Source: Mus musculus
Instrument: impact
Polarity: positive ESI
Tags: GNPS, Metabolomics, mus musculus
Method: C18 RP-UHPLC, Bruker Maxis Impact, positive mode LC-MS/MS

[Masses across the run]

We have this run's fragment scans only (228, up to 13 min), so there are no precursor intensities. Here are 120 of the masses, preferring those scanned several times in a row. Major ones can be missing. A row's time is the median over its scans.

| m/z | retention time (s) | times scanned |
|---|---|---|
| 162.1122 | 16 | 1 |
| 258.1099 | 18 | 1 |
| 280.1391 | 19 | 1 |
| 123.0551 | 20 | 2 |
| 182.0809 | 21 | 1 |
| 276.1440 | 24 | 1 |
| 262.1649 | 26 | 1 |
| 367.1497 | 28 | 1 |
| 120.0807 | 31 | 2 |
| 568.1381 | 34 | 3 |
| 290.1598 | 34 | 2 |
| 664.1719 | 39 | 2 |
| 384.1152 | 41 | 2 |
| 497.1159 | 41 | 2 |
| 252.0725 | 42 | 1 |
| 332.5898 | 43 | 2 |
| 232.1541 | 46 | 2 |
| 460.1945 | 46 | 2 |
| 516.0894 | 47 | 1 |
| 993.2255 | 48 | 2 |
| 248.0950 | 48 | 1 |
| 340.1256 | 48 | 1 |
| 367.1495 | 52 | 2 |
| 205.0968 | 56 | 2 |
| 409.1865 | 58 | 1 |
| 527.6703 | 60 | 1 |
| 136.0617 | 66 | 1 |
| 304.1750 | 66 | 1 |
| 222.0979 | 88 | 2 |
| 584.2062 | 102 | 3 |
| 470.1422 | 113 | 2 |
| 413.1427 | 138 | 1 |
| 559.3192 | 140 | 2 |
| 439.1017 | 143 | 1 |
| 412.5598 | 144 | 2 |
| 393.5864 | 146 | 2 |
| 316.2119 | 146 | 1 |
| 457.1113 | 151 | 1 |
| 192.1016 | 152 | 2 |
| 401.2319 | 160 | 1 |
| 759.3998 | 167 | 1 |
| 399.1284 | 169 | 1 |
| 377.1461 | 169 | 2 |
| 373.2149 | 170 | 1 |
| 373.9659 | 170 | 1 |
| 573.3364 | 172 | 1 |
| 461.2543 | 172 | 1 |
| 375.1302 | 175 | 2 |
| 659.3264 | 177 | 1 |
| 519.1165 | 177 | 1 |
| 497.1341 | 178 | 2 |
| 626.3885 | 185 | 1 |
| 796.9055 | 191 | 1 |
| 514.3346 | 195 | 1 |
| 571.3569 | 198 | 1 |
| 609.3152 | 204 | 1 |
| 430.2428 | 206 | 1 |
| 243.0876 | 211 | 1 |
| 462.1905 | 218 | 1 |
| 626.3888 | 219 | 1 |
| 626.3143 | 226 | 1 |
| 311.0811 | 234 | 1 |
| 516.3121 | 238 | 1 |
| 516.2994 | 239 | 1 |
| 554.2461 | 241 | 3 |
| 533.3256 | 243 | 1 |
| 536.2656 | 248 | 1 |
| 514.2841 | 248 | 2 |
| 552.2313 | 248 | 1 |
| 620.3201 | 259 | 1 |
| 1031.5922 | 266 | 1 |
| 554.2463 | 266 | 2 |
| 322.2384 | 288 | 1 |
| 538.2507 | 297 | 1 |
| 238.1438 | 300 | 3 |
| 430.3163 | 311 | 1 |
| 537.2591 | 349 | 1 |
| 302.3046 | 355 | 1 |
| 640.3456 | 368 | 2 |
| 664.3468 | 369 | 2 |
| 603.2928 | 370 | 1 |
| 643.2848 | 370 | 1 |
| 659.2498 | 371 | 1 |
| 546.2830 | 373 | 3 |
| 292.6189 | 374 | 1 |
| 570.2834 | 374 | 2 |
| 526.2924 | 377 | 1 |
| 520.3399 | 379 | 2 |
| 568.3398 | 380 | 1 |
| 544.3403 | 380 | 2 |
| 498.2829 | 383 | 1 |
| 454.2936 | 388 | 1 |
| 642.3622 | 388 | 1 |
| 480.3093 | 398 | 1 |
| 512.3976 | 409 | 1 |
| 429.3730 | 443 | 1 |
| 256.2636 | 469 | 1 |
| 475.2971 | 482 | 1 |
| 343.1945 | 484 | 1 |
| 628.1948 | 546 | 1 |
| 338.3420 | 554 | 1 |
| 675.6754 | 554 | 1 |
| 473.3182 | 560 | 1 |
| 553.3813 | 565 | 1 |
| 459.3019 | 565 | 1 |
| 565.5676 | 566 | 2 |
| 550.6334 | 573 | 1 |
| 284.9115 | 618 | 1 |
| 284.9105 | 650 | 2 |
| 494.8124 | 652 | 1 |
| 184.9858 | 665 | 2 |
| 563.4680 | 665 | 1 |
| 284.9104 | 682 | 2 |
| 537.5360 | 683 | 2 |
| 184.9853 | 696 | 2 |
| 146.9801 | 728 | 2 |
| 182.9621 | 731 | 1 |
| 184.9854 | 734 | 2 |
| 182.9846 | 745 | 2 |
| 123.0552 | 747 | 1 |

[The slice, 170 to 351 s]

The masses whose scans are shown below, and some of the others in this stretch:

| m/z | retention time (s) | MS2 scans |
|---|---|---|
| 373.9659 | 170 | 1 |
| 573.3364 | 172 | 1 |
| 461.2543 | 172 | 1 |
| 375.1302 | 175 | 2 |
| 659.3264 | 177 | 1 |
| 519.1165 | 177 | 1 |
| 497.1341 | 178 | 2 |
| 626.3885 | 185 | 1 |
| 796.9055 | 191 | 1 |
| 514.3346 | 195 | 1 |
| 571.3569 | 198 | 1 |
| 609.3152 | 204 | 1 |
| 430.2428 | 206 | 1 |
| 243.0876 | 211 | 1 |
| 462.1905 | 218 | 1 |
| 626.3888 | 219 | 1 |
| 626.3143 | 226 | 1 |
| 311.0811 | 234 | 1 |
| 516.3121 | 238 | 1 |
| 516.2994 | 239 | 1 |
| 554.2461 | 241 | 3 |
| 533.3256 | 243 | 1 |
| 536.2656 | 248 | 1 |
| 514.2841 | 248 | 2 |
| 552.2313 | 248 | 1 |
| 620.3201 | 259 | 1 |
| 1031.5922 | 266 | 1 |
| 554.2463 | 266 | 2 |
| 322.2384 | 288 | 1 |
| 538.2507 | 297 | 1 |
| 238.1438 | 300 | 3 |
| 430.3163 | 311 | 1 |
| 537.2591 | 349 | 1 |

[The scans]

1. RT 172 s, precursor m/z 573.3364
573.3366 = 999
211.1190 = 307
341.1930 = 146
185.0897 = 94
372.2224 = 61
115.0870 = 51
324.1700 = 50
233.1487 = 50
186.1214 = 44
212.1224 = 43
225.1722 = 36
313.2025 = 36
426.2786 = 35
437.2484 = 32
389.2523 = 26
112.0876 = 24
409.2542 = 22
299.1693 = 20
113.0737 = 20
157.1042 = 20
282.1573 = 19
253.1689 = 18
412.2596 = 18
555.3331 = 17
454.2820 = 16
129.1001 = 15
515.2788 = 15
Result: Likely formula C24H44N8O8 ([M+H]+, ion C24H45N8O8+). Confidence 0.74.
Assigned peaks:
- 573.3366 C24H45N8O8+ precursor
- 313.2025 C18H25N4O+
- 299.1693 C12H27O8+
- 253.1689 C17H21N2+
- 233.1487 C10H21N2O4+
- 211.1190 C9H15N4O2+
- 115.0870 C5H11N2O+
- 112.0876 C5H10N3+

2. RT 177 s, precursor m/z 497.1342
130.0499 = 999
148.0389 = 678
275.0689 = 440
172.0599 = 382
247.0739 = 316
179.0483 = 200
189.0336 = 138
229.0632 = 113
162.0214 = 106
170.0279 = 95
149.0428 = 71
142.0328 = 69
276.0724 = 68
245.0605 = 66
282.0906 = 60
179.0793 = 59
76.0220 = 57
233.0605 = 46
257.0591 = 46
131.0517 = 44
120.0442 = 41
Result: Likely formula C20H24N4O9S ([M+H]+, ion C20H25N4O9S+). Confidence 0.81. Likely class: Carboxylic acids and derivatives.
Structure candidates for C20H24N4O9S [M+H]+, most likely first:
- CC(=O)NC(CCC(=O)NC(CSC(=O)c1ccccc1NC=O)C(=O)NCC(=O)O)C(=O)O (in silico) 0.10
- not listed 0.90
Assigned peaks:
- 282.0906 C12H16N3O3S+
- 172.0599 C7H10NO4+
- 162.0214 C5H8NO3S+
- 148.0389 C8H6NO2+
- 142.0328 C6H8NOS+
- 130.0499 C5H8NO3+
- 120.0442 C7H6NO+
- 76.0220 C2H6NS+

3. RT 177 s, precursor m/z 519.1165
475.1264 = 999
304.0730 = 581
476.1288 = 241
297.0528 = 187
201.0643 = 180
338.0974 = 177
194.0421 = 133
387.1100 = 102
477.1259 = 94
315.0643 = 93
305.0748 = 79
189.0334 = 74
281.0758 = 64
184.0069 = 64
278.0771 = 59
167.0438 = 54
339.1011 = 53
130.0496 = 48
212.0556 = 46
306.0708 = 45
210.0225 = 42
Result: Appears at about the same time as scan 2, and together they fit one molecule, C20H24N4O9S, as [M+H]+ there and [M+Na]+ here. So this ion is probably C20H24N4NaO9S+.
Assigned peaks:
- 475.1264 C19H24N4NaO7S+ (loss of CO2)
- 315.0643 C12H15N2O6S+
- 304.0730 C12H15N3NaO3S+
- 281.0758 C12H13N2O6+
- 212.0556 C9H10NO5+
- 194.0421 C7H9NNaO4+
- 184.0069 C7H6NO3S+
- 130.0496 C5H8NO3+

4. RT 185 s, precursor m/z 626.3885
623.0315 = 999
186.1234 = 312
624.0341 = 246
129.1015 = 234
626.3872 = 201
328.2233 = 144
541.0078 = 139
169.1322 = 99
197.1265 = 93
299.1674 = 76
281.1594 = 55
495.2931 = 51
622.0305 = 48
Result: Likely formula C29H51N7O8 ([M+H]+, ion C29H52N7O8+). Much of the strong signal is not assigned to this ion.

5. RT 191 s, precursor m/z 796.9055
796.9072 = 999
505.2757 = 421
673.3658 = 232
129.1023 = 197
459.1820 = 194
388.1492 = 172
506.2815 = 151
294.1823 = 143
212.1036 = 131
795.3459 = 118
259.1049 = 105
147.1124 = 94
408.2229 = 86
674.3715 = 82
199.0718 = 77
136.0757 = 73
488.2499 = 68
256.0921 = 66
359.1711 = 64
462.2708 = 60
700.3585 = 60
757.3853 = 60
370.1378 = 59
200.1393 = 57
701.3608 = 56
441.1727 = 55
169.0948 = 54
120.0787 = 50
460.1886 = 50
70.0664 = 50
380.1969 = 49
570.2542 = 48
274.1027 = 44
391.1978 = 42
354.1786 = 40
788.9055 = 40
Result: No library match. No confident formula. By mass alone: 147.1124 C6H15N2O2+, 136.0757 C8H10NO+, 129.1023 C6H13N2O+. Possible markers: 136.0757 (tyrosine immonium).

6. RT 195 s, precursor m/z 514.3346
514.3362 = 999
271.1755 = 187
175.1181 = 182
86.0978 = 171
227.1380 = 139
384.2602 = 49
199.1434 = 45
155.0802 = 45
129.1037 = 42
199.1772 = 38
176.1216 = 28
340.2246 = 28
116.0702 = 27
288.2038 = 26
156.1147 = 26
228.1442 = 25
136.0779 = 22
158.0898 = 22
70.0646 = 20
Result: Likely formula C23H43N7O6 ([M+H]+, ion C23H44N7O6+). Confidence 0.79.
Assigned peaks:
- 514.3362 C23H44N7O6+ precursor
- 384.2602 C18H34N5O4+ (loss of C5H10N2O2)
- 288.2038 C12H26N5O3+
- 271.1755 C12H23N4O3+
- 227.1380 C11H19N2O3+
- 199.1434 C10H19N2O2+
- 175.1181 C6H15N4O2+
- 155.0802 C5H9N5O+•
- 116.0702 C5H10NO2+
- 70.0646 C4H8N+

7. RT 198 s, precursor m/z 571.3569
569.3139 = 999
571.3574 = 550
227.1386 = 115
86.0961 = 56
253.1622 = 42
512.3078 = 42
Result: Tentative composition C25H47N8O7+. Much of the strong signal is not assigned to this ion.

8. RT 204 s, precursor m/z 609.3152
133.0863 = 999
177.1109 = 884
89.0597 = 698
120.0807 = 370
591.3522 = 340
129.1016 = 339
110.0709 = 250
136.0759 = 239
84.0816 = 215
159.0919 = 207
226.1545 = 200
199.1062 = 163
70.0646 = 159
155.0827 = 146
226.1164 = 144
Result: Tentative composition C28H43N6O9+. What was isolated is the M+2 isotope of that ion. Confidence 0.54.

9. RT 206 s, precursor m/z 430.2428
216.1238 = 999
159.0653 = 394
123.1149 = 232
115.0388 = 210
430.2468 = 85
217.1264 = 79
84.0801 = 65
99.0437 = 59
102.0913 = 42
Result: [M+H]+ of C21H35NO8, probably COC(=O)CCC(=O)OCCN1C(C)(C)CC(OC(=O)CCC(=O)OC)CC1(C)C. Confidence 0.78. Likely class: Carboxylic acids and derivatives.
Structure candidates for C21H35NO8 [M+H]+, most likely first:
- COC(=O)CCC(=O)OCCN1C(C)(C)CC(OC(=O)CCC(=O)OC)CC1(C)C 0.78
- not listed 0.22
Assigned peaks:
- 430.2468 C21H36NO8+ precursor
- 216.1238 C10H18NO4+
- 159.0653 C7H11O4+ (piece *CCOC(=O)CCC(=O)OC)
- 115.0388 C5H7O3+ (piece *C(=O)CCC(=O)OC)
- 102.0913 C5H12NO+
- 99.0437 C5H7O2+
- 84.0801 C5H10N+ tetrahydropyridinium (piperidine type)

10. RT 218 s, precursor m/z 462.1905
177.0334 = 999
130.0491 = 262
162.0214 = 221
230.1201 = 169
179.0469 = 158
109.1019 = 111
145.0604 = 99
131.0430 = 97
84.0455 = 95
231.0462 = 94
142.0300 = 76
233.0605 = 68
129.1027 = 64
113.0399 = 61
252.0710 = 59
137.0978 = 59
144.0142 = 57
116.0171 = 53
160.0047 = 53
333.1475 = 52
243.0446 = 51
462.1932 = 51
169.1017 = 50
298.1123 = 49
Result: Likely formula C19H31N3O8S ([M+H]+, ion C19H32N3O8S+). Confidence 0.85. Likely class: Carboxylic acids and derivatives.
Assigned peaks:
- 462.1932 C19H32N3O8S+ precursor
- 333.1475 C14H25N2O5S+ (loss of C5H7NO3)
- 252.0710 C8H14NO8+
- 233.0605 C16H9O2+
- 230.1201 C11H20NO2S+
- 169.1017 C13H13+
- 162.0214 C5H8NO3S+
- 145.0604 C5H9N2O3+
- 130.0491 C5H8NO3+
- 129.1027 C6H13N2O+
- 116.0171 C4H6NOS+
- 109.1019 C8H13+

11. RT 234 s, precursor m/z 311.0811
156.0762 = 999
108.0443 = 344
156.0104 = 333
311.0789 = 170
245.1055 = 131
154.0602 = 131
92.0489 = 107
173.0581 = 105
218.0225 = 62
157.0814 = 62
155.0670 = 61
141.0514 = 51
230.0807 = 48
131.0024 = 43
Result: [M+H]+ of C12H14N4O4S, probably Sulfadimethoxine, COc1cc(NS(=O)(=O)c2ccc(N)cc2)nc(OC)n1. Confidence 0.78.
Structure candidates for C12H14N4O4S [M+H]+, most likely first:
- Sulfadimethoxine, COc1cc(NS(=O)(=O)c2ccc(N)cc2)nc(OC)n1 0.78
- sulphamoprine, COc1cc(OC)nc(NS(=O)(=O)c2ccc(N)cc2)n1 0.09
- Sulfadoxine, COc1ncnc(NS(=O)(=O)c2ccc(N)cc2)c1OC 0.05
- not listed 0.08
Assigned peaks:
- 311.0789 C12H15N4O4S+ precursor
- 218.0225 C6H8N3O4S+ (piece *S(=O)(=O)Nc1cc(OC)nc(OC)n1)
- 173.0581 C9H7N3O+•
- 156.0762 C6H10N3O2+ (piece *Nc1cc(OC)nc(OC)n1)
- 156.0104 C6H6NO2S+ (piece *S(=O)(=O)c1ccc(N)cc1)
- 154.0602 C6H8N3O2+ (piece *Nc1cc(OC)nc(OC)n1)
- 108.0443 C6H6NO+
- 92.0489 C6H6N+ (piece *c1ccc(N)cc1)

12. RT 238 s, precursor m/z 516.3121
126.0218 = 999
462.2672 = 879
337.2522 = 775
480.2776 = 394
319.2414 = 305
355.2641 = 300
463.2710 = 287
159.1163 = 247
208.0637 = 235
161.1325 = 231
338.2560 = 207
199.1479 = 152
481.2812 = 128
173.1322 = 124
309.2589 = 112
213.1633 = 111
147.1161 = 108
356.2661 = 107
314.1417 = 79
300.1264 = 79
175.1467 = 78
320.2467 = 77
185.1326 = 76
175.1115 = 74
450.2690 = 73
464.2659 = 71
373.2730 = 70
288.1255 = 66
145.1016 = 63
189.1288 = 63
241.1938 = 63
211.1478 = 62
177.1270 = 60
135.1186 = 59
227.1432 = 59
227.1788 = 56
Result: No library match. No confident formula. By mass alone: 173.1322 C13H17+, 161.1325 C12H17+, 159.1163 C12H15+, 147.1161 C11H15+, 145.1016 C11H13+.

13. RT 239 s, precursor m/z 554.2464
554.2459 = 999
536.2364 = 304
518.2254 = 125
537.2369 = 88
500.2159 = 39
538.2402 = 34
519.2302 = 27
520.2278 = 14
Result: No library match. Ranked ion formulas (unconfirmed): C27H35F3N3O6+ 0.11. Losses from the precursor: H2O to 536.2364, 2 H2O to 518.2254, 3 H2O to 500.2159.

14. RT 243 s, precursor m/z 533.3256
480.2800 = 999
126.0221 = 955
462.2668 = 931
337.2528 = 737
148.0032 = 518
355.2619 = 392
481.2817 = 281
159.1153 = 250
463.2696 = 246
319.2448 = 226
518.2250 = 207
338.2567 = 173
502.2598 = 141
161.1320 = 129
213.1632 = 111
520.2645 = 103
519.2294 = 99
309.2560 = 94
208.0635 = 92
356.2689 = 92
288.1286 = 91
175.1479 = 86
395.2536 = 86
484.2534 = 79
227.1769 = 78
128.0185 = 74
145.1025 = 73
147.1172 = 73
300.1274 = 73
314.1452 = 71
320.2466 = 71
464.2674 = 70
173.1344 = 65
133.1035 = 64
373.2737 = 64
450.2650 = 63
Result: Ion formula C26H49N2O7S+; adduct and structure open. Confidence 1.00. Likely class: Steroids and steroid derivatives.
Assigned peaks:
- 464.2674 C22H42NO7S+ (loss of C4H7N)
- 462.2668 C26H40NO4S+
- 395.2536 C21H35N2O5+
- 373.2737 C24H37O3+
- 355.2619 C24H35O2+
- 319.2448 C21H35S+
- 309.2560 C23H33+
- 300.1274 C14H22NO4S+
- 213.1632 C16H21+
- 208.0635 C7H14NO4S+
- 175.1479 C13H19+
- 161.1320 C12H17+
- 147.1172 C11H15+
- 133.1035 C7H17S+
- 128.0185 CH6NO6+
- 126.0221 C2H8NO3S+

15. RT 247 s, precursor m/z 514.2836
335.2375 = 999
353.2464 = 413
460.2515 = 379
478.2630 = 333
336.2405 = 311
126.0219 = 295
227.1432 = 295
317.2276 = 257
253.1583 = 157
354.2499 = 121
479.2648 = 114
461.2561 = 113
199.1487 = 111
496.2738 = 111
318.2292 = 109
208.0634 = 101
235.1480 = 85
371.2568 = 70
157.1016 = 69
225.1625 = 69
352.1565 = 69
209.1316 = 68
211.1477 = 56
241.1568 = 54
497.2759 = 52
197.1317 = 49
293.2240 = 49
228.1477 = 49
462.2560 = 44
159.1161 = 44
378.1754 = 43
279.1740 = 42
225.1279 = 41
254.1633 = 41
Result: [M+H]+ of C26H43NO7S, probably 7-oxo-taurodeoxycholate, CC(CCC(=O)NCCS(=O)(=O)O)C1CCC2C3C(=O)CC4CC(O)CCC4(C)C3CC(O)C12C. Confidence 0.70. Likely class: Steroids and steroid derivatives.
Structure candidates for C26H43NO7S [M+H]+, most likely first:
- 7-oxo-taurodeoxycholate, CC(CCC(=O)NCCS(=O)(=O)O)C1CCC2C3C(=O)CC4CC(O)CCC4(C)C3CC(O)C12C 0.70
- not listed 0.30
Assigned peaks:
- 496.2738 C26H42NO6S+ (loss of H2O)
- 478.2630 C26H40NO5S+ (loss of 2 H2O)
- 460.2515 C26H38NO4S+ (loss of 3 H2O)
- 371.2568 C24H35O3+
- 353.2464 C24H33O2+
- 352.1565 C18H26NO4S+ (loss of C8H18O3)
- 335.2375 C24H31O+
- 317.2276 C24H29+
- 279.1740 C20H23O+
- 253.1583 C18H21O+
- 235.1480 C18H19+
- 227.1432 C16H19O+
- 225.1279 C16H17O+
- 211.1477 C16H19+
- 209.1316 C16H17+
- 208.0634 C7H14NO4S+ (piece *C(C)CCC(=O)NCCS(=O)(=O)O)
- 199.1487 C15H19+
- 197.1317 C15H17+
- 159.1161 C12H15+
- 157.1016 C12H13+
- 126.0219 C2H8NO3S+

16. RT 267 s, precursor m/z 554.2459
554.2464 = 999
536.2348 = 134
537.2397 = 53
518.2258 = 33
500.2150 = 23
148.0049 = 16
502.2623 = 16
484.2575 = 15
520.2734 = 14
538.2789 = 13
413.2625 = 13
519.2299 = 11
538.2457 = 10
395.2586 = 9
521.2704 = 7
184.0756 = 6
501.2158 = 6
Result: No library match. No confident formula. Losses from the precursor: H2O to 536.2348, 2 H2O to 518.2258, 3 H2O to 500.2150.

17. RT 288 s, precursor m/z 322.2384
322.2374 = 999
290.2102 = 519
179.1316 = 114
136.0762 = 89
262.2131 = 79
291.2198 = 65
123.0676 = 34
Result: Tentatively methyl 12-(5-hydroxy-6-methyl-2-pyridinyl)dodecanoate, COC(=O)CCCCCCCCCCCc1ccc(O)c(C)n1 or a related isomer (C19H31NO3, [M+H]+). Confidence 0.51.
Structure candidates for C19H31NO3 [M+H]+, most likely first:
- methyl 12-(5-hydroxy-6-methyl-2-pyridinyl)dodecanoate, COC(=O)CCCCCCCCCCCc1ccc(O)c(C)n1 0.27
- not listed 0.73
Assigned peaks:
- 322.2374 C19H32NO3+ precursor
- 291.2198 C18H29NO2+•
- 290.2102 C18H28NO2+ (loss of CH4O)
- 136.0762 C8H10NO+ (loss of C11H22O2)

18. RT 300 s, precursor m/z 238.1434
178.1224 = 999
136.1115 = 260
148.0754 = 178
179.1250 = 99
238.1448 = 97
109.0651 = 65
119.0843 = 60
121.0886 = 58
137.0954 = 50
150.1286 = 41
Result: Likely formula C13H19NO3 ([M+H]+, ion C13H20NO3+). Confidence 0.89.
Assigned peaks:
- 238.1448 C13H20NO3+ precursor
- 178.1224 C11H16NO+ (loss of C2H4O2)
- 150.1286 C10H16N+ (loss of C3H4O3)
- 148.0754 C9H10NO+ (loss of C4H10O2)
- 137.0954 C9H13O+ (loss of C4H7NO2)
- 136.1115 C9H14N+ (loss of C4H6O3)
- 109.0651 C7H9O+ (loss of C6H11NO2)

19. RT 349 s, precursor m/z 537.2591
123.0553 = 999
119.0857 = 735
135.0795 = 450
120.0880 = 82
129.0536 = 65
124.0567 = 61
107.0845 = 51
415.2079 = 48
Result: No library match. No confident formula. By mass alone: 123.0553 C6H7N2O+, 119.0857 C9H11+.

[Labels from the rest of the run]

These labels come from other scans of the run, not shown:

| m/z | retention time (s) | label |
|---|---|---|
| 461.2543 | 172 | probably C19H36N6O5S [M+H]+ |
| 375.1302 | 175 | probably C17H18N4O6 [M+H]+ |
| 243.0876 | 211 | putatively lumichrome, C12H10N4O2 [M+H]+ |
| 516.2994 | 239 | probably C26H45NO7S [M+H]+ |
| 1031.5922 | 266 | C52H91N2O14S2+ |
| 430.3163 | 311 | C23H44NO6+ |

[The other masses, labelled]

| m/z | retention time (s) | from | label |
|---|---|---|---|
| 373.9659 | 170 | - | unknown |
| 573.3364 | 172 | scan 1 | probably C24H44N8O8 [M+H]+ |
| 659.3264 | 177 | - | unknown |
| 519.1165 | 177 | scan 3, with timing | probably [M+Na]+ of the molecule that gives 497.1341 (C20H24N4O9S) |
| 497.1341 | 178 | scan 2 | probably C20H24N4O9S [M+H]+ |
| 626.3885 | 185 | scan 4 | probably C29H51N7O8 [M+H]+ (the spectrum may be mixed) |
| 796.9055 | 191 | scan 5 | unknown |
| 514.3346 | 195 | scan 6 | probably C23H43N7O6 [M+H]+ |
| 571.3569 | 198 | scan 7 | tentatively C25H47N8O7+ (the spectrum may be mixed) |
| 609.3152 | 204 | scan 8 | perhaps an isotope peak of C28H43N6O9+ |
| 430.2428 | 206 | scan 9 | likely COC(=O)CCC(=O)OCCN1C(C)(C)CC(OC(=O)CCC(=O)OC)CC1(C)C, C21H35NO8 [M+H]+, usually a lab contaminant |
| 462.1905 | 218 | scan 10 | probably C19H31N3O8S [M+H]+ |
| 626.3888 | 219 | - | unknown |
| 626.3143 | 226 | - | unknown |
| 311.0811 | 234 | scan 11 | likely Sulfadimethoxine, C12H14N4O4S [M+H]+, often an added standard |
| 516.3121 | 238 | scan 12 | unknown |
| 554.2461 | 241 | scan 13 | unknown |
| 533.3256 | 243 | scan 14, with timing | probably [M+NH4]+ of the molecule that gives 516.2994 (C26H45NO7S) |
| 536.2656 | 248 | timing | probably [M+Na]+ of the molecule that gives 514.2841 (likely 7-oxo-taurodeoxycholate) |
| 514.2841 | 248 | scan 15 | likely 7-oxo-taurodeoxycholate, C26H43NO7S [M+H]+ |
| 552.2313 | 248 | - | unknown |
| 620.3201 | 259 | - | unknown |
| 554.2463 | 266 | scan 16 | unknown |
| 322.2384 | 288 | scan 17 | tentatively methyl 12-(5-hydroxy-6-methyl-2-pyridinyl)dodecanoate or an isomer, C19H31NO3 [M+H]+ |
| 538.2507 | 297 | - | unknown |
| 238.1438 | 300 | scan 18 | probably C13H19NO3 [M+H]+ |
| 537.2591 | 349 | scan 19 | unknown |

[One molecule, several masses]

- At 178 s, 2 masses probably come from one molecule, C20H24N4O9S: 497.1341 [M+H]+ and 519.1165 [M+Na]+.
- At 239 s, 2 masses probably come from one molecule, C26H45NO7S: 516.2994 [M+H]+ and 533.3256 [M+NH4]+.
- At 248 s, 2 masses probably come from one molecule, likely 7-oxo-taurodeoxycholate (C26H43NO7S): 514.2841 [M+H]+ and 536.2656 [M+Na]+.